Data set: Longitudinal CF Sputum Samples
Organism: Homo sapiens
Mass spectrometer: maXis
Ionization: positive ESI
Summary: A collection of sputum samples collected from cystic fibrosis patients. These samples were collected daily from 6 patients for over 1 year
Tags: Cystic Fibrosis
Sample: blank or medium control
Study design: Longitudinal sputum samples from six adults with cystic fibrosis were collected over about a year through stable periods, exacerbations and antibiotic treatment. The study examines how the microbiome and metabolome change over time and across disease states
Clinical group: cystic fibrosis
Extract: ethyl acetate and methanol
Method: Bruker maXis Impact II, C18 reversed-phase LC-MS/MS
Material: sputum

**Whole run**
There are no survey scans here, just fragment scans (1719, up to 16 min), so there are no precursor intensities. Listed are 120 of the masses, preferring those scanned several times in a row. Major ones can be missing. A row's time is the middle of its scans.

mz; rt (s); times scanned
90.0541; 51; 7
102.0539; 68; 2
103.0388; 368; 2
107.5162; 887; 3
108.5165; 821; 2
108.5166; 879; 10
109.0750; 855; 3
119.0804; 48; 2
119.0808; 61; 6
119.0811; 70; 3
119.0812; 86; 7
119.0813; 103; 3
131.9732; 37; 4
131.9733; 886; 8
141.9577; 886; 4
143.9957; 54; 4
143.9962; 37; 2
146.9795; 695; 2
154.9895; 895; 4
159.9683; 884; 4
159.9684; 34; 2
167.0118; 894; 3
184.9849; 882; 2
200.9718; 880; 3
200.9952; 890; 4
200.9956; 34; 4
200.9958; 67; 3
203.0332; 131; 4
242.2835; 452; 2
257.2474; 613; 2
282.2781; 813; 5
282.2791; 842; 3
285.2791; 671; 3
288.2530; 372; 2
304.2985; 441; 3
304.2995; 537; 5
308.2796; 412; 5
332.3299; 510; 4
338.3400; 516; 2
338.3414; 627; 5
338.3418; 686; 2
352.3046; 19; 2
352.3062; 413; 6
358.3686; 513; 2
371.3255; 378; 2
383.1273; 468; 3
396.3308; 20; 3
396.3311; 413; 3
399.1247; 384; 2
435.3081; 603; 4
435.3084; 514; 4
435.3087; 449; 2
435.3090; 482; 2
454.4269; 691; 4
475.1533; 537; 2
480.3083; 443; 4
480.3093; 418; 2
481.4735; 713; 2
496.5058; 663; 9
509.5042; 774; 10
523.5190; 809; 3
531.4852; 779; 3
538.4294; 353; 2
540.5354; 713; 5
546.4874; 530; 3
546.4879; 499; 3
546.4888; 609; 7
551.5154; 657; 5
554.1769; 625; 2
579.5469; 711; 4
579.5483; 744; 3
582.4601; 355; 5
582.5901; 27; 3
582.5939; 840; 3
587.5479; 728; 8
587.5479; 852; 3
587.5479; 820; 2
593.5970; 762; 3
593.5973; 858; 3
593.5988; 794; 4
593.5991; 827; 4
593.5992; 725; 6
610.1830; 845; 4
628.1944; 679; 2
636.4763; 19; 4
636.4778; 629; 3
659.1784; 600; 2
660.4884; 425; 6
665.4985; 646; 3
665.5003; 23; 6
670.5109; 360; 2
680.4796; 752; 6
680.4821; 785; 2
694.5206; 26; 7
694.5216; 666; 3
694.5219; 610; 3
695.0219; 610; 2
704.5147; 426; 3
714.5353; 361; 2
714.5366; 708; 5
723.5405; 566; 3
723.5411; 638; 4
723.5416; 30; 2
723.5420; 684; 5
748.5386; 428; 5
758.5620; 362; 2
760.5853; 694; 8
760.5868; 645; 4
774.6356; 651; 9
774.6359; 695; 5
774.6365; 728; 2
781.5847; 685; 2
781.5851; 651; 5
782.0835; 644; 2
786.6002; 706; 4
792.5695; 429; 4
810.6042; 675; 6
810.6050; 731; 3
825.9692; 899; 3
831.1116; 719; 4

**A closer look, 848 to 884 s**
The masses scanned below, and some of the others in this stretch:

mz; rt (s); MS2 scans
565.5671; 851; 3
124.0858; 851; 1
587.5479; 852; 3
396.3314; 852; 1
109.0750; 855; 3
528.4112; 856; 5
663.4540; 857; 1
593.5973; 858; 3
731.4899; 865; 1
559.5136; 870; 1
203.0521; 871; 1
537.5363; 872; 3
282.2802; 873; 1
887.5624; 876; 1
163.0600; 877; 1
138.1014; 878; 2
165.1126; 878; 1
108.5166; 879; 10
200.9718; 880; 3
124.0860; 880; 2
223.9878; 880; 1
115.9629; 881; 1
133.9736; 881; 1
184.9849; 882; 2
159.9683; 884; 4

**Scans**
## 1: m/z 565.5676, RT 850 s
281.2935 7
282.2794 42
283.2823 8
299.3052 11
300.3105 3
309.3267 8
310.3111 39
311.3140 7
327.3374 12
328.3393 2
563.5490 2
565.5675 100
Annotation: [M+H]+ of C36H72N2O2; a weak lead is N-[2-(hexadecanoylamino)ethyl]octadecanamide, CCCCCCCCCCCCCCCCCC(=O)NCCNC(=O)CCCCCCCCCCCCCCC or something close to it. Confidence 0.52. Likely class: Fatty Acyls.
Structure candidates for C36H72N2O2 [M+H]+, most likely first:
- 0.43 N-[2-(hexadecanoylamino)ethyl]octadecanamide, CCCCCCCCCCCCCCCCCC(=O)NCCNC(=O)CCCCCCCCCCCCCCC
- 0.57 not listed
Fragment ions:
- 281.2935: C18H37N2+
- 282.2794: C18H36NO+
- 299.3052: C18H39N2O+
- 309.3267: C20H41N2+
- 310.3111: C20H40NO+
- 327.3374: C20H43N2O+
- 565.5675: precursor

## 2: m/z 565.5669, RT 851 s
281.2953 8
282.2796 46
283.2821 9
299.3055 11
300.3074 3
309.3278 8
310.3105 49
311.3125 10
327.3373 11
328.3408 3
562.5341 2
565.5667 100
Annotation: [M+H]+ of C36H72N2O2; a weak lead is N-[2-(hexadecanoylamino)ethyl]octadecanamide, CCCCCCCCCCCCCCCCCC(=O)NCCNC(=O)CCCCCCCCCCCCCCC or something close to it. Confidence 0.52. Likely class: Fatty Acyls.
Structure candidates for C36H72N2O2 [M+H]+, most likely first:
- 0.43 N-[2-(hexadecanoylamino)ethyl]octadecanamide, CCCCCCCCCCCCCCCCCC(=O)NCCNC(=O)CCCCCCCCCCCCCCC
- 0.57 not listed
Fragment ions:
- 281.2953: C18H37N2+
- 282.2796: C18H36NO+
- 299.3055: C18H39N2O+
- 309.3278: C20H41N2+
- 310.3105: C20H40NO+
- 327.3373: C20H43N2O+
- 565.5667: precursor

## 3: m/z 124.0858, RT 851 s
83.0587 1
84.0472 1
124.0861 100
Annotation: Best ion formula, uncertain: C6H10N3+. Possibly formed in the source. Confidence 0.70.
Fragment ions:
- 83.0587: C4H7N2+ (C2H3N lost)
- 124.0861: precursor

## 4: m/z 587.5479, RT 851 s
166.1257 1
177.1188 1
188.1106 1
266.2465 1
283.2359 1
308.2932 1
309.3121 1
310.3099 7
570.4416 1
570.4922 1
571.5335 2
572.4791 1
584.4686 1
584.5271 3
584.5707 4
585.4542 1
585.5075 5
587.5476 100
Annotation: Ion formula C36H72N2NaO2+; adduct and structure open. Another ion of the same compound would help confirm this.

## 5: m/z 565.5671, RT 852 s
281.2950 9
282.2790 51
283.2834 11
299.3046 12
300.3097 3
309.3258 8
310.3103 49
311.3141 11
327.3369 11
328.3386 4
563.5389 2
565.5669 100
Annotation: [M+H]+ of C36H72N2O2; a weak lead is N-[2-(hexadecanoylamino)ethyl]octadecanamide, CCCCCCCCCCCCCCCCCC(=O)NCCNC(=O)CCCCCCCCCCCCCCC or something close to it. Confidence 0.52. Likely class: Fatty Acyls.
Structure candidates for C36H72N2O2 [M+H]+, most likely first:
- 0.43 N-[2-(hexadecanoylamino)ethyl]octadecanamide, CCCCCCCCCCCCCCCCCC(=O)NCCNC(=O)CCCCCCCCCCCCCCC
- 0.57 not listed
Fragment ions:
- 281.2950: C18H37N2+
- 282.2790: C18H36NO+
- 299.3046: C18H39N2O+
- 309.3258: C20H41N2+
- 310.3103: C20H40NO+
- 327.3369: C20H43N2O+
- 565.5669: precursor

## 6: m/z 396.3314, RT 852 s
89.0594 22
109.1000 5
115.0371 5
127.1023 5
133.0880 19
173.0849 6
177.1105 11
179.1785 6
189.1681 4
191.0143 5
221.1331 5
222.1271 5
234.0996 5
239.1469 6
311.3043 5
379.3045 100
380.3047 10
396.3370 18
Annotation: Likely formula C20H42O6 ([M+NH4]+, ion C20H46NO6+). Confidence 0.93. Likely class: Organooxygen compounds.
Structure candidates for C20H42O6 [M+NH4]+, most likely first:
- 0.45 2-[2-[2-[2-(2-decoxyethoxy)ethoxy]ethoxy]ethoxy]ethanol, CCCCCCCCCCOCCOCCOCCOCCOCCO
- 0.07 CCCCCCC(C)CCOCCOCCOCCOCCOCCO
- 0.06 CCC(C)CCCCCCOCCOCCOCCOCCOCCO
- 0.05 CC(C)CCCC(C)CCOCCOCCOCCOCCOCCO
- 0.03 CC(C)CCCCCCCOCCOCCOCCOCCOCCO
- 0.34 not listed
Fragment ions:
- 89.0594: C4H9O2+
- 109.1000: C8H13+
- 177.1105: C8H17O4+
- 179.1785: C13H23+
- 239.1469: C10H23O6+ (C10H23N lost)
- 379.3045: C20H43O6+ (NH3 lost)

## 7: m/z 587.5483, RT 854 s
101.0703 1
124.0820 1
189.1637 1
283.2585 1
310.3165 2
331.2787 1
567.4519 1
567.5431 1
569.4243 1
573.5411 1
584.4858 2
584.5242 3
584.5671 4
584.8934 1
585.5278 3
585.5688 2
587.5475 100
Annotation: Ion formula C36H72N2NaO2+; adduct and structure open. Another ion of the same compound would help confirm this.

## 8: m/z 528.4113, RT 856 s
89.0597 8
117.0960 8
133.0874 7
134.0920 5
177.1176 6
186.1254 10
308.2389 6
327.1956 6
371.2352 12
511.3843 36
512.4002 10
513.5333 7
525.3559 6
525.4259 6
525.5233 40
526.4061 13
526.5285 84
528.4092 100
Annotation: Losses from the precursor: NH3 to 511.3843. Low-mass fragments fit 89.0597 C4H9O2+.

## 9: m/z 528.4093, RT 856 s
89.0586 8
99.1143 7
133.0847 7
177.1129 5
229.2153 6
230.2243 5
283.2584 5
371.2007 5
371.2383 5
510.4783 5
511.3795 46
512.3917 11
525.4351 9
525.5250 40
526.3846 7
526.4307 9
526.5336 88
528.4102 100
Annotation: Losses from the precursor: NH3 to 511.3795. Low-mass fragments fit 89.0586 C4H9O2+.

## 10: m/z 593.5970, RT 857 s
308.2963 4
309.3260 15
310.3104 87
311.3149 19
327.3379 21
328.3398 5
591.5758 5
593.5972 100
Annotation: [M+H]+ of C38H76N2O2; a weak lead is CCCCCCCCCCCCCCCCCC(=O)NCCNC(=O)CCCCCCCCCCCCCCCCC or something close to it. Confidence 0.52. Likely class: Fatty Acyls.
Structure candidates for C38H76N2O2 [M+H]+, most likely first:
- 0.43 CCCCCCCCCCCCCCCCCC(=O)NCCNC(=O)CCCCCCCCCCCCCCCCC
- 0.57 not listed
Fragment ions:
- 308.2963: C20H38NO+
- 309.3260: C20H41N2+
- 310.3104: C20H40NO+
- 327.3379: C20H43N2O+
- 593.5972: precursor

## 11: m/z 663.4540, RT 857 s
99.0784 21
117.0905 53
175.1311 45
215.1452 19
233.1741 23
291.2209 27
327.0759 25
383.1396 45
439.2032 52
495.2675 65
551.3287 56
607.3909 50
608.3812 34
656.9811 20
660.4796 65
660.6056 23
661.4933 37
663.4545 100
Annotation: [M+H]+ of C42H63O4P; a weak lead is Tris(2,4-di-tert-butylphenyl)phosphate, CC(C)(C)c1ccc(OP(=O)(Oc2ccc(C(C)(C)C)cc2C(C)(C)C)Oc2ccc(C(C)(C)C)cc2C(C)(C)C)c(C(C)(C)C)c1 or something close to it.

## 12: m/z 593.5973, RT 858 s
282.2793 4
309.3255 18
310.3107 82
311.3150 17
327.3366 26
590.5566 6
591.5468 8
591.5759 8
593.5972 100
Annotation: [M+H]+ of C38H76N2O2; a weak lead is CCCCCCCCCCCCCCCCCC(=O)NCCNC(=O)CCCCCCCCCCCCCCCCC or something close to it. Confidence 0.52. Likely class: Fatty Acyls.
Structure candidates for C38H76N2O2 [M+H]+, most likely first:
- 0.43 CCCCCCCCCCCCCCCCCC(=O)NCCNC(=O)CCCCCCCCCCCCCCCCC
- 0.57 not listed
Fragment ions:
- 282.2793: C18H36NO+
- 309.3255: C20H41N2+
- 310.3107: C20H40NO+
- 327.3366: C20H43N2O+
- 593.5972: precursor

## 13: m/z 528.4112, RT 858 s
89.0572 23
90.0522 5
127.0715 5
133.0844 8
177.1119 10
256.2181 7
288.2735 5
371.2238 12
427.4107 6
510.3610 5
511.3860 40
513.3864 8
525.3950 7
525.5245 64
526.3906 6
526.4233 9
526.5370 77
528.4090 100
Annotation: Losses from the precursor: NH3 to 511.3860.

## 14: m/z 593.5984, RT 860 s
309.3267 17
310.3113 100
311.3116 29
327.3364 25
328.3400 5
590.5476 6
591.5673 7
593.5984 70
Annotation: [M+H]+ of C38H76N2O2; a weak lead is CCCCCCCCCCCCCCCCCC(=O)NCCNC(=O)CCCCCCCCCCCCCCCCC or something close to it. Confidence 0.52.
Structure candidates for C38H76N2O2 [M+H]+, most likely first:
- 0.43 CCCCCCCCCCCCCCCCCC(=O)NCCNC(=O)CCCCCCCCCCCCCCCCC
- 0.57 not listed
Fragment ions:
- 309.3267: C20H41N2+
- 310.3113: C20H40NO+
- 327.3364: C20H43N2O+
- 593.5984: precursor

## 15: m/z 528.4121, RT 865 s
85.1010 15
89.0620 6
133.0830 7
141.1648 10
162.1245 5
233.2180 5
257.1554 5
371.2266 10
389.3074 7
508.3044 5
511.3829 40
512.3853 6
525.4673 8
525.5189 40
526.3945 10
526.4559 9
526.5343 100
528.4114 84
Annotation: Losses from the precursor: NH3 to 511.3829. Low-mass fragments fit 141.1648 C10H21+, 85.1010 C6H13+.

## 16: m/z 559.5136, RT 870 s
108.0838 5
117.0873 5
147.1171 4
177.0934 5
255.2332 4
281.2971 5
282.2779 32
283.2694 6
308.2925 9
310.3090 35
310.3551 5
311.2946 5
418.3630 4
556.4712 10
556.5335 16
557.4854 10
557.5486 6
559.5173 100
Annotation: [M+Na]+ of C34H68N2O2; a weak lead is N-[2-(hexadecanoylamino)ethyl]hexadecanamide, CCCCCCCCCCCCCCCC(=O)NCCNC(=O)CCCCCCCCCCCCCCC or something close to it. Confidence 0.61. Likely class: Fatty Acyls. Another ion of the same compound would help confirm this.
Fragment ions:
- 147.1171: C11H15+
- 255.2332: C16H31O2+
- 282.2779: C18H36NO+
- 310.3090: C20H40NO+
- 311.2946: C20H39O2+
- 418.3630: C25H49NNaO2+ (C9H19N lost)
- 559.5173: precursor

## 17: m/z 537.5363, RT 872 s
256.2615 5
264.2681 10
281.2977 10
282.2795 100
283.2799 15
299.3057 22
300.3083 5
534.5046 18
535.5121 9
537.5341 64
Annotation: [M+H]+ of C34H68N2O2; a weak lead is N-[2-(hexadecanoylamino)ethyl]hexadecanamide, CCCCCCCCCCCCCCCC(=O)NCCNC(=O)CCCCCCCCCCCCCCC or something close to it. This scan alone may not settle the call. Confidence 0.62.
Fragment ions:
- 256.2615: C16H34NO+
- 264.2681: C18H34N+
- 282.2795: C18H36NO+
- 299.3057: C18H39N2O+
- 537.5341: precursor

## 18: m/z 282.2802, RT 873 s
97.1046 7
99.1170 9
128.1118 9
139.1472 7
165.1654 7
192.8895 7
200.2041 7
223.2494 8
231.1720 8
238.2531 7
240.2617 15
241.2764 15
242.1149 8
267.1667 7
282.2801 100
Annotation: Best ion formula, uncertain: C18H36NO+. This scan alone may not settle the call.

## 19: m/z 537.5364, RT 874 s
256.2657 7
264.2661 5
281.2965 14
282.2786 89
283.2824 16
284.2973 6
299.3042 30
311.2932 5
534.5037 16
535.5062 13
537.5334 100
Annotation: [M+H]+ of C34H68N2O2; a weak lead is N-[2-(hexadecanoylamino)ethyl]hexadecanamide, CCCCCCCCCCCCCCCC(=O)NCCNC(=O)CCCCCCCCCCCCCCC or something close to it. This scan alone may not settle the call. Confidence 0.62.
Fragment ions:
- 264.2661: C18H34N+
- 281.2965: C18H37N2+
- 282.2786: C18H36NO+
- 299.3042: C18H39N2O+
- 311.2932: C20H39O2+
- 537.5334: precursor

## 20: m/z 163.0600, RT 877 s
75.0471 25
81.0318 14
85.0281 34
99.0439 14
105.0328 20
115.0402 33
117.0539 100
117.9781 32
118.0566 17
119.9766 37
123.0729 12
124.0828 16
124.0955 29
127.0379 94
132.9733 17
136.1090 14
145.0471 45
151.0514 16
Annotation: Ion formula C6H11O5+; adduct and structure open.

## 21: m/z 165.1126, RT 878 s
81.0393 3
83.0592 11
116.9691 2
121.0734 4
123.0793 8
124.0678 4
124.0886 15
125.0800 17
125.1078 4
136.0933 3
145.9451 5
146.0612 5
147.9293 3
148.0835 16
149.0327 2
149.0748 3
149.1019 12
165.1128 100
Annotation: Ion formula C8H13N4+; adduct and structure open. This scan alone may not settle the call.

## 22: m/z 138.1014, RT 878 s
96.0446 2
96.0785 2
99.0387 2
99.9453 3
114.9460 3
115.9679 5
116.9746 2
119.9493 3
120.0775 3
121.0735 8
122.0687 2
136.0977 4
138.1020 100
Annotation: Best ion formula, uncertain: C7H12N3+. This scan alone may not settle the call.

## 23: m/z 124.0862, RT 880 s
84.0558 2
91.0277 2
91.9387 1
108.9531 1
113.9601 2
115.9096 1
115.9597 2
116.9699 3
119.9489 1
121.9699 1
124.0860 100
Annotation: Reads as inorganic or metal-containing ion. This scan alone may not settle the call. Confidence 0.78.

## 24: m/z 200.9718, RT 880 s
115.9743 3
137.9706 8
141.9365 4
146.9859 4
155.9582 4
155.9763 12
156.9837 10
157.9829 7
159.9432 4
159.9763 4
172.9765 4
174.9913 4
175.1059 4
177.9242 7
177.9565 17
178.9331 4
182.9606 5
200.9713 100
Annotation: Losses from the precursor: H2O to 182.9606, CO to 172.9765.

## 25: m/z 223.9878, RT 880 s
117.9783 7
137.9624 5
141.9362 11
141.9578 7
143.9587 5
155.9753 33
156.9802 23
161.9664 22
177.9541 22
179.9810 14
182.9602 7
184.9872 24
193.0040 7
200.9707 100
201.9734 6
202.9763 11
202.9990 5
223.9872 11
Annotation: Reads as inorganic or metal-containing ion. Confidence 0.80.

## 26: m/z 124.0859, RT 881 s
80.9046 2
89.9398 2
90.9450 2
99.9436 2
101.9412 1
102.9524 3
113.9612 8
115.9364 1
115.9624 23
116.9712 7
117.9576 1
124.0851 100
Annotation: Reads as inorganic or metal-containing ion. Confidence 0.80.

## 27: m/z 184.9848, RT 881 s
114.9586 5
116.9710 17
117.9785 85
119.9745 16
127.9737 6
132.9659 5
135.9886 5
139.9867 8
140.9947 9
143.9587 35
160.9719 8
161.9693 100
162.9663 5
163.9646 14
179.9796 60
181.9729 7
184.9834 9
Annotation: Reads as inorganic or metal-containing ion. Confidence 0.80.

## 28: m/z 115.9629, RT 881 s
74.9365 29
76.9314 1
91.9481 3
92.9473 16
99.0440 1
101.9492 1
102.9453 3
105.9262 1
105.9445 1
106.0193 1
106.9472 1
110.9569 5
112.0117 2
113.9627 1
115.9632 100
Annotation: Reads as inorganic or metal-containing ion. Confidence 0.80.

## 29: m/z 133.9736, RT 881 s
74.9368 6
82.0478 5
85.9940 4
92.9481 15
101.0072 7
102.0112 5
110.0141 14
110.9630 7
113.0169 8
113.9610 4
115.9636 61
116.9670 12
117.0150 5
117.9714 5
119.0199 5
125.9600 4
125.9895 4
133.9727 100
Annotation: Reads as inorganic or metal-containing ion. Confidence 0.80.

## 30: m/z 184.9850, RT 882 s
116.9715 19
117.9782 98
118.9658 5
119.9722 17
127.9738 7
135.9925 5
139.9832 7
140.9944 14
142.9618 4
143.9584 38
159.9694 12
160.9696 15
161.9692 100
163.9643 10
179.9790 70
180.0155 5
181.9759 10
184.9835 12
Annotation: Reads as inorganic or metal-containing ion. Confidence 0.80.

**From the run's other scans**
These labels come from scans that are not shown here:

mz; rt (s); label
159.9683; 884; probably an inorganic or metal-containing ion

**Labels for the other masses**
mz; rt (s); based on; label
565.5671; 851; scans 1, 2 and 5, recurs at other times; tentatively N-[2-(hexadecanoylamino)ethyl]octadecanamide or an isomer, C36H72N2O2 [M+H]+, usually a lab contaminant (perhaps background, or a peak's tail)
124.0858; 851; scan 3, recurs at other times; tentatively C6H10N3+ (perhaps background, or a peak's tail)
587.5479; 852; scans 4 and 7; probably C36H72N2NaO2+
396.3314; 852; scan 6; probably C20H42O6 [M+NH4]+
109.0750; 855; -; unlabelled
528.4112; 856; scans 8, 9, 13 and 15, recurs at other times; unlabelled (perhaps background, or a peak's tail)
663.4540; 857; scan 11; tentatively Tris(2,4-di-tert-butylphenyl)phosphate or an isomer, C42H63O4P [M+H]+, usually a lab contaminant
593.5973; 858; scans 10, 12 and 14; tentatively CCCCCCCCCCCCCCCCCC(=O)NCCNC(=O)CCCCCCCCCCCCCCCCC or an isomer, C38H76N2O2 [M+H]+, usually a lab contaminant
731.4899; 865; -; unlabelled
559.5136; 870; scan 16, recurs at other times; tentatively N-[2-(hexadecanoylamino)ethyl]hexadecanamide or an isomer, C34H68N2O2 [M+Na]+, usually a lab contaminant (perhaps background, or a peak's tail)
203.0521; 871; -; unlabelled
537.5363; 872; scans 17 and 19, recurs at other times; tentatively N-[2-(hexadecanoylamino)ethyl]hexadecanamide or an isomer, C34H68N2O2 [M+H]+, usually a lab contaminant (perhaps background, or a peak's tail)
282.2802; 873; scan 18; tentatively C18H36NO+
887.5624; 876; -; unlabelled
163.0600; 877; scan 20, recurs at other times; probably C6H11O5+ (perhaps background, or a peak's tail)
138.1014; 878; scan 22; tentatively C7H12N3+
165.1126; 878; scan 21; probably C8H13N4+
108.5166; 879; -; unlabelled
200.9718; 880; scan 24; unlabelled
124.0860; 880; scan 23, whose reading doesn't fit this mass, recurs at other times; unlabelled (perhaps background, or a peak's tail)
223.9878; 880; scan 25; probably an inorganic or metal-containing ion
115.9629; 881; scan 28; probably an inorganic or metal-containing ion
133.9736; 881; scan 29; probably an inorganic or metal-containing ion
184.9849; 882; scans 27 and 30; probably an inorganic or metal-containing ion